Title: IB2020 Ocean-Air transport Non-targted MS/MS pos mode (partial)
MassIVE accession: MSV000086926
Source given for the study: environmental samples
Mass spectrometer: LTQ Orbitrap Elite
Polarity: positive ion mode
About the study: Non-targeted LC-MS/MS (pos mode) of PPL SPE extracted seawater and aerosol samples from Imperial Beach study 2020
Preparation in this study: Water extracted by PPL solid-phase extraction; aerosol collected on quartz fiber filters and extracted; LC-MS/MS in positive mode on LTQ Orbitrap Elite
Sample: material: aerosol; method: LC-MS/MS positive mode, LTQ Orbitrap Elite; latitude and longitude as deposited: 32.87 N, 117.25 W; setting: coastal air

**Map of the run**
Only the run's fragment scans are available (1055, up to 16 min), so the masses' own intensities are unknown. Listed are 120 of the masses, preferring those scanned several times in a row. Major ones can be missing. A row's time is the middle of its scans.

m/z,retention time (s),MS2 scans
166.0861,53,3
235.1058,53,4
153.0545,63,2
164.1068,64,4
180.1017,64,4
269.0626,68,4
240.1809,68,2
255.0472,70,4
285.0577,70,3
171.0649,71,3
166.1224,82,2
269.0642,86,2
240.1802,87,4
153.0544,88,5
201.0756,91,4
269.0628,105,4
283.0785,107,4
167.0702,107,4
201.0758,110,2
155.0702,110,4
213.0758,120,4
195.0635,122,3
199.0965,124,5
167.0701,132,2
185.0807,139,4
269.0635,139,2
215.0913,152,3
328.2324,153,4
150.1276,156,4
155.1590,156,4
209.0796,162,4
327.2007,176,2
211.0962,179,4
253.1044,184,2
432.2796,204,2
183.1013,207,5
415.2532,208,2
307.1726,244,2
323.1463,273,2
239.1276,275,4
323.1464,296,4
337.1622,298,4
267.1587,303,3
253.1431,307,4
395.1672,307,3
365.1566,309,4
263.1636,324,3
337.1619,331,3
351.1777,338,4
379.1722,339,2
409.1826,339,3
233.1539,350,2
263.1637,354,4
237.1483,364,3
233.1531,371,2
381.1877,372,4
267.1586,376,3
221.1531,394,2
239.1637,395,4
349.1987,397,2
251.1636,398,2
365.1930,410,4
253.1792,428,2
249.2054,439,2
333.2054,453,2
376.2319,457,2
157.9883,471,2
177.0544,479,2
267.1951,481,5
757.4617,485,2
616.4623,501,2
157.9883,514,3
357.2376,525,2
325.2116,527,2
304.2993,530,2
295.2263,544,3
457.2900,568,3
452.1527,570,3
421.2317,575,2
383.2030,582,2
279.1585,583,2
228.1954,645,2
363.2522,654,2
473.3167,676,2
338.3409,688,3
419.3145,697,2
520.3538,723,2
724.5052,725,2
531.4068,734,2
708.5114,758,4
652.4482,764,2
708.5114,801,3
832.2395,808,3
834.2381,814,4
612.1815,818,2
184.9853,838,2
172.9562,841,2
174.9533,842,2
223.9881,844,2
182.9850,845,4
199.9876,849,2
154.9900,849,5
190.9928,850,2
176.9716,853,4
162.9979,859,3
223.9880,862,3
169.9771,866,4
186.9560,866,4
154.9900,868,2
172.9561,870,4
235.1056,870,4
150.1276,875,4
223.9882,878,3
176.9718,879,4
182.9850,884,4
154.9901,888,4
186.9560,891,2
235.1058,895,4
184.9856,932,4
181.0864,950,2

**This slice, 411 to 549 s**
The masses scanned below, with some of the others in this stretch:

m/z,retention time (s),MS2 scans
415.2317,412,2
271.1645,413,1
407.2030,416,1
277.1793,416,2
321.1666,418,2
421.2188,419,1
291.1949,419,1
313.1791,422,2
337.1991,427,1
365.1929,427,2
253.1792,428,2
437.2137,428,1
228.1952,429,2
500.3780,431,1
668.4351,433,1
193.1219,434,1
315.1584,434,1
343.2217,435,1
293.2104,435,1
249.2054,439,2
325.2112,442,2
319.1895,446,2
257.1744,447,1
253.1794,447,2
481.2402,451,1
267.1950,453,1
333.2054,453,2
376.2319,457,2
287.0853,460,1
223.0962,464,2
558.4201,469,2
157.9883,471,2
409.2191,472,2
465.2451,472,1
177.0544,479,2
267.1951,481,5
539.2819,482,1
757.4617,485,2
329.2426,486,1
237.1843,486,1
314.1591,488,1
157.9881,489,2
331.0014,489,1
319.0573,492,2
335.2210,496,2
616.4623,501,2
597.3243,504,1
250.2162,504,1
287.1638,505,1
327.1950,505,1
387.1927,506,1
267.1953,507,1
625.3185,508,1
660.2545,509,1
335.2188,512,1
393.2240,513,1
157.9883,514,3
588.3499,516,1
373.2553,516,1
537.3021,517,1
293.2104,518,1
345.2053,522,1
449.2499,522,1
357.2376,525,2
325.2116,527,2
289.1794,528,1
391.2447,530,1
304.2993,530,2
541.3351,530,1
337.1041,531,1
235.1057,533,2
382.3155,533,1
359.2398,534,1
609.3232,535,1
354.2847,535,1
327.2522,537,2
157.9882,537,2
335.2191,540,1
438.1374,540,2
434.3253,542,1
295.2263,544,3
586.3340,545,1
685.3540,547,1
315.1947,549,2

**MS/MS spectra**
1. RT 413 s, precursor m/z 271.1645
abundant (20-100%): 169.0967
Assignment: Best ion formula, uncertain: C13H23N2O4+. (p = 0.65).
Peak assignments: 169.0967: C8H13N2O2+

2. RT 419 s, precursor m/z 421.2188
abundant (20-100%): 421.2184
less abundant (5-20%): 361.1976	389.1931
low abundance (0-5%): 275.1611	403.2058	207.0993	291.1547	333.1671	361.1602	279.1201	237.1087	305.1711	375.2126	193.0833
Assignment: Ion C21H34NaO7+, likely [M+Na]+ of C21H34O7; structure open. (p = 0.77).
Peak assignments: 193.0833: C9H14NaO3+; 207.0993: C10H16NaO3+; 237.1087: C11H18NaO4+; 275.1611: C15H24NaO3+; 279.1201: C13H20NaO5+; 291.1547: C15H24NaO4+; 305.1711: C16H26NaO4+; 333.1671: C17H26NaO5+; 361.1602: C18H26NaO6+; 361.1976: C19H30NaO5+; 375.2126: C20H32NaO5+; 389.1931: C20H30NaO6+; 421.2184: C21H34NaO7+ (precursor)

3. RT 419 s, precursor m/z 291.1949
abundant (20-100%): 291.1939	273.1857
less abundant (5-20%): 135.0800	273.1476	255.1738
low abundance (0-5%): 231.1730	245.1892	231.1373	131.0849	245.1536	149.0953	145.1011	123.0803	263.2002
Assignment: Composition C18H27O3+; not identified further. (p = 1.00).
Peak assignments: 123.0803: C8H11O+; 131.0849: C10H11+; 135.0800: C9H11O+; 145.1011: C11H13+; 149.0953: C10H13O+; 231.1373: C15H19O2+; 231.1730: C16H23O+; 245.1536: C16H21O2+; 245.1892: C17H25O+; 255.1738: C18H23O+; 263.2002: C17H27O2+; 291.1939: C18H27O3+ (precursor)

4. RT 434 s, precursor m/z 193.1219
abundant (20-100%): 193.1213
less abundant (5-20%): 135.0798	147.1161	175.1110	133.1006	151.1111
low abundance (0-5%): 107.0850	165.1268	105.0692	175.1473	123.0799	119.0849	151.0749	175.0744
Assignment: Composition C12H17O2+; not identified further. (p = 1.00).
Peak assignments: 105.0692: C8H9+; 107.0850: C8H11+; 119.0849: C9H11+; 123.0799: C8H11O+; 133.1006: C10H13+; 135.0798: C9H11O+; 147.1161: C11H15+; 151.0749: C9H11O2+; 151.1111: C10H15O+; 165.1268: C11H17O+; 175.1110: C12H15O+; 193.1213: C12H17O2+ (precursor)

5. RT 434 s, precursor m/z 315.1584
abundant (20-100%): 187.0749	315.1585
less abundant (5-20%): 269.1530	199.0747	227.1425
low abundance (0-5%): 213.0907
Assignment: Composition C19H23O4+; not identified further. (p = 1.00). Likely class: Prenol lipids.
Peak assignments: 187.0749: C12H11O2+; 199.0747: C13H11O2+; 213.0907: C14H13O2+; 227.1425: C16H19O+; 269.1530: C18H21O2+; 315.1585: C19H23O4+ (precursor)

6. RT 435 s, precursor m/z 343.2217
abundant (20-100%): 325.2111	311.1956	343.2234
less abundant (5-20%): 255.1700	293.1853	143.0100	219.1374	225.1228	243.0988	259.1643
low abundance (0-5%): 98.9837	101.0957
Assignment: Ion C17H31N2O5+, likely [M+H]+ of C17H30N2O5; structure open. (p = 0.79).
Peak assignments: 101.0957: C6H13O+; 219.1374: C14H19O2+; 225.1228: C11H17N2O3+; 255.1700: C13H23N2O3+; 259.1643: C12H23N2O4+; 293.1853: C16H25N2O3+; 311.1956: C16H27N2O4+; 325.2111: C17H29N2O4+; 343.2234: C17H31N2O5+ (precursor)

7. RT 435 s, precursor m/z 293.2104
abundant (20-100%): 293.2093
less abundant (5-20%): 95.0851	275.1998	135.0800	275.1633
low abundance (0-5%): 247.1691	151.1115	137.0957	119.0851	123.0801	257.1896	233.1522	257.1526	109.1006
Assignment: Composition C18H29O3+; not identified further. (p = 0.99).
Peak assignments: 95.0851: C7H11+; 109.1006: C8H13+; 119.0851: C9H11+; 123.0801: C8H11O+; 135.0800: C9H11O+; 137.0957: C9H13O+; 151.1115: C10H15O+; 233.1522: C15H21O2+; 247.1691: C16H23O2+; 257.1896: C18H25O+; 275.1998: C18H27O2+; 293.2093: C18H29O3+ (precursor)

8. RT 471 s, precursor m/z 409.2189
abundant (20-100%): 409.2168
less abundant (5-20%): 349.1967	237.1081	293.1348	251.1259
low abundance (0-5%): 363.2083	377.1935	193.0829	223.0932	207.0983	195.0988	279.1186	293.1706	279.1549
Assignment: Ion C20H34NaO7+, likely [M+Na]+ of C20H34O7; structure open. (p = 0.93).
Peak assignments: 193.0829: C9H14NaO3+; 195.0988: C9H16NaO3+; 207.0983: C10H16NaO3+; 223.0932: C10H16NaO4+; 237.1081: C11H18NaO4+; 279.1186: C13H20NaO5+; 279.1549: C14H24NaO4+; 293.1348: C14H22NaO5+; 293.1706: C15H26NaO4+; 349.1967: C18H30NaO5+; 377.1935: C19H30NaO6+; 409.2168: C20H34NaO7+ (precursor)

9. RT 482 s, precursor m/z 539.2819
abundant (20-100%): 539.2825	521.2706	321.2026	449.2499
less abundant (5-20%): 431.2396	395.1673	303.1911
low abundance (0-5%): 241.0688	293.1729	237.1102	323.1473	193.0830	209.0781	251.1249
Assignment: Ion C26H44NaO10+, likely [M+Na]+ of C26H44O10; structure open. (p = 0.95).
Peak assignments: 193.0830: C9H14NaO3+; 209.0781: C9H14NaO4+; 251.1249: C12H20NaO4+; 293.1729: C17H25O4+; 303.1911: C17H28NaO3+; 321.2026: C17H30NaO4+; 323.1473: C17H23O6+; 395.1673: C18H28NaO8+; 431.2396: C23H36NaO6+; 449.2499: C23H38NaO7+; 521.2706: C26H42NaO9+; 539.2825: C26H44NaO10+ (precursor)

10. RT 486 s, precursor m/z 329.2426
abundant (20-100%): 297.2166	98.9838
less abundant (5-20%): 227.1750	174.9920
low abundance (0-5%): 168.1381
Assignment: Composition C17H33N2O4+; not identified further. (p = 0.99).
Peak assignments: 168.1381: C10H18NO+; 227.1750: C12H23N2O2+; 297.2166: C16H29N2O3+

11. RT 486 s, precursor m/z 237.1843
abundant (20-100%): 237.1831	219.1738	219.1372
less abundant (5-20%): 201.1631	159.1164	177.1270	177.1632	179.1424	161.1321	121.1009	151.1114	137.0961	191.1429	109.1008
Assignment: Ion C15H25O2+, likely [M+H]+ of C15H24O2; structure open. (p = 0.91).
Peak assignments: 109.1008: C8H13+; 121.1009: C9H13+; 137.0961: C9H13O+; 151.1114: C10H15O+; 159.1164: C12H15+; 161.1321: C12H17+; 177.1270: C12H17O+; 177.1632: C13H21+; 179.1424: C12H19O+; 191.1429: C13H19O+; 201.1631: C15H21+; 219.1738: C15H23O+; 237.1831: C15H25O2+ (precursor)

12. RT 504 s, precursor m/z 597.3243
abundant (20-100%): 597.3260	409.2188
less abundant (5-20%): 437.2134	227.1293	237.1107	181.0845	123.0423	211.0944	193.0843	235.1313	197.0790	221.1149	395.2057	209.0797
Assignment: Best ion formula, uncertain: C29H50NaO11+.
Peak assignments: 181.0845: C10H13O3+; 209.0797: C11H13O4+; 221.1149: C11H18NaO3+; 235.1313: C14H19O3+; 237.1107: C13H17O4+; 395.2057: C21H31O7+; 409.2188: C20H34NaO7+; 437.2134: C21H34NaO8+; 597.3260: C29H50NaO11+ (precursor)

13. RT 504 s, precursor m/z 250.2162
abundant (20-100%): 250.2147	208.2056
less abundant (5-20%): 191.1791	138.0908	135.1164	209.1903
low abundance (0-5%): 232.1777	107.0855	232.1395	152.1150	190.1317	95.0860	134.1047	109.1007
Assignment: Composition C16H28NO+; not identified further. (p = 0.99).
Peak assignments: 95.0860: C7H11+; 107.0855: C8H11+; 109.1007: C8H13+; 135.1164: C10H15+; 138.0908: C8H12NO+; 191.1791: C14H23+; 208.2056: C14H26N+; 209.1903: C14H25O+; 250.2147: C16H28NO+ (precursor)

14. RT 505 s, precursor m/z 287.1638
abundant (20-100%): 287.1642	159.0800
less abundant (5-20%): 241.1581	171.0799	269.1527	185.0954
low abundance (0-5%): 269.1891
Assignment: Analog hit: 1,4a-dimethyl-9-oxo-7-propan-2-yl-3,4,10,10a-tetrahydro-2H-phenanthrene-1-carboxylic acid | CC(C)c1ccc2c(c1)C(=O)CC1C(C)(C(=O)O)CCCC21C | [M+H]+ | delta -28.0313 | -C2H4. So [M+H]+ of C18H22O3. Treat the relationship as a lead only.
Peak assignments: 159.0800: C11H11O+; 171.0799: C12H11O+; 185.0954: C13H13O+; 241.1581: C17H21O+; 287.1642: C18H23O3+ (precursor)

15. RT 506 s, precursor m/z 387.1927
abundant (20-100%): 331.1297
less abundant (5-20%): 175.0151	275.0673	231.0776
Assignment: Best ion formula, uncertain: C21H32KO4+. This ion alone may not settle the call. (p = 0.53).
Peak assignments: 175.0151: C8H8KO2+; 231.0776: C12H16KO2+; 275.0673: C13H16KO4+; 331.1297: C17H24KO4+

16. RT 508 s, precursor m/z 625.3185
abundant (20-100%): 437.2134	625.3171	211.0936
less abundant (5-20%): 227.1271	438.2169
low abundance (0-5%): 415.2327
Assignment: Best ion formula, uncertain: C30H50NaO12+.
Peak assignments: 211.0936: C9H16NaO4+; 227.1271: C12H19O4+; 415.2327: C21H35O8+; 437.2134: C21H34NaO8+; 625.3171: C30H50NaO12+ (precursor)

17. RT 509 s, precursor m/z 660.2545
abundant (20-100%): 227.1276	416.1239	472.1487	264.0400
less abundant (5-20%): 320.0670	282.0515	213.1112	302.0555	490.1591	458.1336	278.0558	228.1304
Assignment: Tentative formulas, best first: C35H38N3O10+, score 0.09.

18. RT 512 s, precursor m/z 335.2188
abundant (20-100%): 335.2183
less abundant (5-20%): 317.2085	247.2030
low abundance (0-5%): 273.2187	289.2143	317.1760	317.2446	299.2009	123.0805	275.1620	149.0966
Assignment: Ion C18H32NaO4+, likely [M+Na]+ of C18H32O4; structure open. (p = 0.97).
Peak assignments: 123.0805: C8H11O+; 247.2030: C15H28NaO+; 273.2187: C17H30NaO+; 317.2085: C18H30NaO3+; 335.2183: C18H32NaO4+ (precursor)

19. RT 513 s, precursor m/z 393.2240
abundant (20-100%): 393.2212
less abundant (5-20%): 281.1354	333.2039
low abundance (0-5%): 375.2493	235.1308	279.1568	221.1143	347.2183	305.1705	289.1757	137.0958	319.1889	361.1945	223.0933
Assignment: Best ion formula, uncertain: C20H34NaO6+. (p = 0.81).
Peak assignments: 137.0958: C9H13O+; 221.1143: C11H18NaO3+; 223.0933: C10H16NaO4+; 279.1568: C14H24NaO4+; 281.1354: C13H22NaO5+; 289.1757: C16H26NaO3+; 305.1705: C16H26NaO4+; 319.1889: C19H27O4+; 333.2039: C20H29O4+; 347.2183: C19H32NaO4+; 393.2212: C20H34NaO6+ (precursor)

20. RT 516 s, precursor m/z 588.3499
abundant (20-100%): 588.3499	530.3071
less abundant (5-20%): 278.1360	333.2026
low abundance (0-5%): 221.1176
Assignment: Best ion formula, uncertain: C31H51NNaO8+. (p = 0.67).
Peak assignments: 278.1360: C13H21NNaO4+; 333.2026: C18H30NaO4+; 530.3071: C28H45NNaO7+; 588.3499: C31H51NNaO8+ (precursor)

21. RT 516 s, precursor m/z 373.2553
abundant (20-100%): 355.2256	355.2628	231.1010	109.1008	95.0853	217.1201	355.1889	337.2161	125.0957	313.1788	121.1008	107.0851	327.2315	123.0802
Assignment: By mass alone: 125.0957 C8H13O+, 123.0802 C8H11O+, 121.1008 C9H13+, 109.1008 C8H13+, 107.0851 C8H11+, 95.0853 C7H11+.

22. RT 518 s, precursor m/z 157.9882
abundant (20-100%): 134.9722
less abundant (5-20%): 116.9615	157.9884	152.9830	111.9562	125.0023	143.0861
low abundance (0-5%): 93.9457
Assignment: Reads as inorganic or metal-containing ion. (p = 0.80)

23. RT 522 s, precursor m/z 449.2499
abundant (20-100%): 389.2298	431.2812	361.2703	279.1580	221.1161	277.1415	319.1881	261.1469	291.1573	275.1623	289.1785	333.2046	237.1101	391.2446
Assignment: Unassigned.

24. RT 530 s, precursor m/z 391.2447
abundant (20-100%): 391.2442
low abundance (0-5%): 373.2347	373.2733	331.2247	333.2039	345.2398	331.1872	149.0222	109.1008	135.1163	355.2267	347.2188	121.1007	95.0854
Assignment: Best ion formula, uncertain: C21H36NaO5+. (p = 0.83).
Peak assignments: 95.0854: C7H11+; 109.1008: C8H13+; 121.1007: C9H13+; 135.1163: C10H15+; 149.0222: C8H5O3+; 331.1872: C18H28NaO4+; 331.2247: C21H31O3+; 345.2398: C20H34NaO3+; 347.2188: C19H32NaO4+; 373.2347: C21H34NaO4+; 391.2442: C21H36NaO5+ (precursor)

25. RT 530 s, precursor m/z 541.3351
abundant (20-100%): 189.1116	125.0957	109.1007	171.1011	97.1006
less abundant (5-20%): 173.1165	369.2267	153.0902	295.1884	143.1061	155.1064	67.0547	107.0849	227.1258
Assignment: By mass alone: 173.1165 C9H17O3+, 171.1011 C9H15O3+, 155.1064 C9H15O2+, 143.1061 C8H15O2+, 125.0957 C8H13O+, 109.1007 C8H13+, 107.0849 C8H11+, 97.1006 C7H13+.

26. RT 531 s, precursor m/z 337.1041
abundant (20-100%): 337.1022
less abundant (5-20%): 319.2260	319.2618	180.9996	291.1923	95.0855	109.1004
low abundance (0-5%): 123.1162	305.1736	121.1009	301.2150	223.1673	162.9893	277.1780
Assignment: Best ion formula, uncertain: C18H18NaO5+.

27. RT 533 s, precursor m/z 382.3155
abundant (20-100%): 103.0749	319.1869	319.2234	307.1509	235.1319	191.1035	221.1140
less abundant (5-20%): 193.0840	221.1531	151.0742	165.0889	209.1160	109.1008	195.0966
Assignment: By mass alone: 109.1008 C8H13+, 103.0749 C5H11O2+.

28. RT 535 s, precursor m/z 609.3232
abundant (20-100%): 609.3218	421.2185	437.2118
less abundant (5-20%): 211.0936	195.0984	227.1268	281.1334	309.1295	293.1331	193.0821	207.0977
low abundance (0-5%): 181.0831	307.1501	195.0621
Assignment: Unknown.

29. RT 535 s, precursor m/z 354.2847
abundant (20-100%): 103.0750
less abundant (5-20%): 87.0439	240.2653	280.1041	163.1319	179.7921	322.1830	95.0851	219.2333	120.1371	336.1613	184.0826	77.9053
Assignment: Ion C17H40NO6+, likely [M+NH4]+ of C17H36O6; structure open. (p = 0.88). Likely class: Organooxygen compounds. A better scan would help confirm this.
Peak assignments: 87.0439: C4H7O2+; 95.0851: C7H11+; 103.0750: C5H11O2+; 163.1319: C8H19O3+
Chance of each structure for C17H36O6 [M+NH4]+: CCCCOCCOCCOCOCCOCCOCCCC, p=38%; something else, p=62%

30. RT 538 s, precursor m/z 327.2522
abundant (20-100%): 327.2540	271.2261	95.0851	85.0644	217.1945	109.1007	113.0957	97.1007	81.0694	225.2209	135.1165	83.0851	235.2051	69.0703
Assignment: Composition C19H35O4+; not identified further. A better scan would help confirm this. (p = 0.97).
Peak assignments: 69.0703: C5H9+; 81.0694: C6H9+; 83.0851: C6H11+; 85.0644: C5H9O+; 95.0851: C7H11+; 97.1007: C7H13+; 109.1007: C8H13+; 113.0957: C7H13O+; 135.1165: C10H15+; 217.1945: C16H25+; 225.2209: C15H29O+; 235.2051: C16H27O+; 271.2261: C16H31O3+; 327.2540: C19H35O4+ (precursor)

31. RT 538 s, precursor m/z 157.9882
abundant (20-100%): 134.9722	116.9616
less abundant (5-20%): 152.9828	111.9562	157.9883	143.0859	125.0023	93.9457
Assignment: Reads as inorganic or metal-containing ion. (p = 0.80)

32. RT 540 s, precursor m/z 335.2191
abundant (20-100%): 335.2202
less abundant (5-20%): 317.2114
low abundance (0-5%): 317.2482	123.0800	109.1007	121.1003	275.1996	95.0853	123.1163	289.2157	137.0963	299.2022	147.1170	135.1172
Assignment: Best ion formula, uncertain: C18H32NaO4+. A better scan would help confirm this. (p = 0.81).
Peak assignments: 95.0853: C7H11+; 109.1007: C8H13+; 121.1003: C9H13+; 123.0800: C8H11O+; 123.1163: C9H15+; 135.1172: C10H15+; 137.0963: C9H13O+; 147.1170: C11H15+; 275.1996: C18H27O2+; 335.2202: C18H32NaO4+ (precursor)

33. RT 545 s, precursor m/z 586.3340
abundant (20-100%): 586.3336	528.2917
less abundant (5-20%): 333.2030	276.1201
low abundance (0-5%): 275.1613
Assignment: Best ion formula, uncertain: C31H49NNaO8+. (p = 0.68).
Peak assignments: 275.1613: C15H24NaO3+; 276.1201: C13H19NNaO4+; 333.2030: C18H30NaO4+; 528.2917: C28H43NNaO7+; 586.3336: C31H49NNaO8+ (precursor)

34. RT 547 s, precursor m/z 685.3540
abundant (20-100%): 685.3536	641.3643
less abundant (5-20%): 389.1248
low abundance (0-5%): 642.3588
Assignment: Ion C36H54NaO11+, likely [M+Na]+ of C36H54O11; structure open. (p = 0.80).
Peak assignments: 641.3643: C35H54NaO9+; 685.3536: C36H54NaO11+ (precursor)

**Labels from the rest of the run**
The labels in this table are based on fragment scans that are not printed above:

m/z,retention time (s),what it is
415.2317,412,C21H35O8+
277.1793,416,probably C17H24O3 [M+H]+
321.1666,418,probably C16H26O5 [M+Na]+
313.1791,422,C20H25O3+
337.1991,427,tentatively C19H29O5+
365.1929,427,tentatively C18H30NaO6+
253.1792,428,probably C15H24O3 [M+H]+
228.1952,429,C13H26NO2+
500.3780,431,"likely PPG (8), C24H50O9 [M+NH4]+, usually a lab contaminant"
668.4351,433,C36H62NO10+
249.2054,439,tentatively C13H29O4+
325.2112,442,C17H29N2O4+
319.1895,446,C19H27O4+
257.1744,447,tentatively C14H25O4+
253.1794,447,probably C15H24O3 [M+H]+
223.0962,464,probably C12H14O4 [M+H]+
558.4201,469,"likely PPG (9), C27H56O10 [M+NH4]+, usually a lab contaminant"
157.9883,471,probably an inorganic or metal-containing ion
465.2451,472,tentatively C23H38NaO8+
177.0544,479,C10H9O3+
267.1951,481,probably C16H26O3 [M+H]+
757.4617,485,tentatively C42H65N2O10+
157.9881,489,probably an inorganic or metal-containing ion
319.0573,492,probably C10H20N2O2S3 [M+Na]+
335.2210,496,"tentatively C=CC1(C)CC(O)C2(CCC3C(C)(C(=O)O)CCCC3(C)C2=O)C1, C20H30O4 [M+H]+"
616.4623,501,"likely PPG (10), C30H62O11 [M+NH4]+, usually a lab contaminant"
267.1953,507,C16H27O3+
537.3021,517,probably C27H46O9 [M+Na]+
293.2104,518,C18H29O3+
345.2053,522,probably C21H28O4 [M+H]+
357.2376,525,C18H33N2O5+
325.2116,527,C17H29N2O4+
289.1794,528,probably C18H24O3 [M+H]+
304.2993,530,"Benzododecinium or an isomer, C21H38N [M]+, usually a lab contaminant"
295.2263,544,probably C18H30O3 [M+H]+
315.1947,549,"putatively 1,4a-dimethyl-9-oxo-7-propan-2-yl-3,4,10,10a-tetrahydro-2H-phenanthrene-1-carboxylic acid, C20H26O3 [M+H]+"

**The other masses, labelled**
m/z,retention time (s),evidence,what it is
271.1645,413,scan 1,tentatively C13H23N2O4+
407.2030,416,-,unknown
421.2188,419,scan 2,probably C21H34O7 [M+Na]+
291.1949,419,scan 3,C18H27O3+
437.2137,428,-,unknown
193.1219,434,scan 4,C12H17O2+
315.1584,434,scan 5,C19H23O4+
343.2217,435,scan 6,probably C17H30N2O5 [M+H]+
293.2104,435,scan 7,C18H29O3+
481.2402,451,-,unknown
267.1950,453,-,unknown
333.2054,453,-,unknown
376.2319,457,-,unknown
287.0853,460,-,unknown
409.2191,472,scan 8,probably C20H34O7 [M+Na]+
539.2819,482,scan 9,probably C26H44O10 [M+Na]+
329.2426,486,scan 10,C17H33N2O4+
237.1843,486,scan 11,probably C15H24O2 [M+H]+
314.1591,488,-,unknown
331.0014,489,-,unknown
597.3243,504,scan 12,tentatively C29H50NaO11+
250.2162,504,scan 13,C16H28NO+
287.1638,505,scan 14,probably C18H22O3 [M+H]+
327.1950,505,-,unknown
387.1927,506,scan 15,tentatively C21H32KO4+
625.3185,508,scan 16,tentatively C30H50NaO12+
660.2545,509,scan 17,unknown
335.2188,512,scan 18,probably C18H32O4 [M+Na]+
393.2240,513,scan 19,tentatively C20H34NaO6+
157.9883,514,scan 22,probably an inorganic or metal-containing ion
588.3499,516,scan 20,tentatively C31H51NNaO8+
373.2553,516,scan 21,unknown
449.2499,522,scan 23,unknown
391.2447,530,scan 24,tentatively C21H36NaO5+
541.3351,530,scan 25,unknown
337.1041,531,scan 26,tentatively C18H18NaO5+
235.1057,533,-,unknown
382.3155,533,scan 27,unknown
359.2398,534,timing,probably [M+Na]+ of the molecule that gives 354.2847 (C17H36O6)
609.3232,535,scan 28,unknown
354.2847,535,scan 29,probably C17H36O6 [M+NH4]+
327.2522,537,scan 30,probably C19H35O4+
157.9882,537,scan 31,probably an inorganic or metal-containing ion
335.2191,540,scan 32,tentatively C18H32NaO4+
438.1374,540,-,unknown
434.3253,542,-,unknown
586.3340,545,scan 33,tentatively C31H49NNaO8+
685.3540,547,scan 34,probably C36H54O11 [M+Na]+

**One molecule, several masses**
- At 535 s, 2 masses probably come from one molecule, C17H36O6: 354.2847 [M+NH4]+ and 359.2398 [M+Na]+.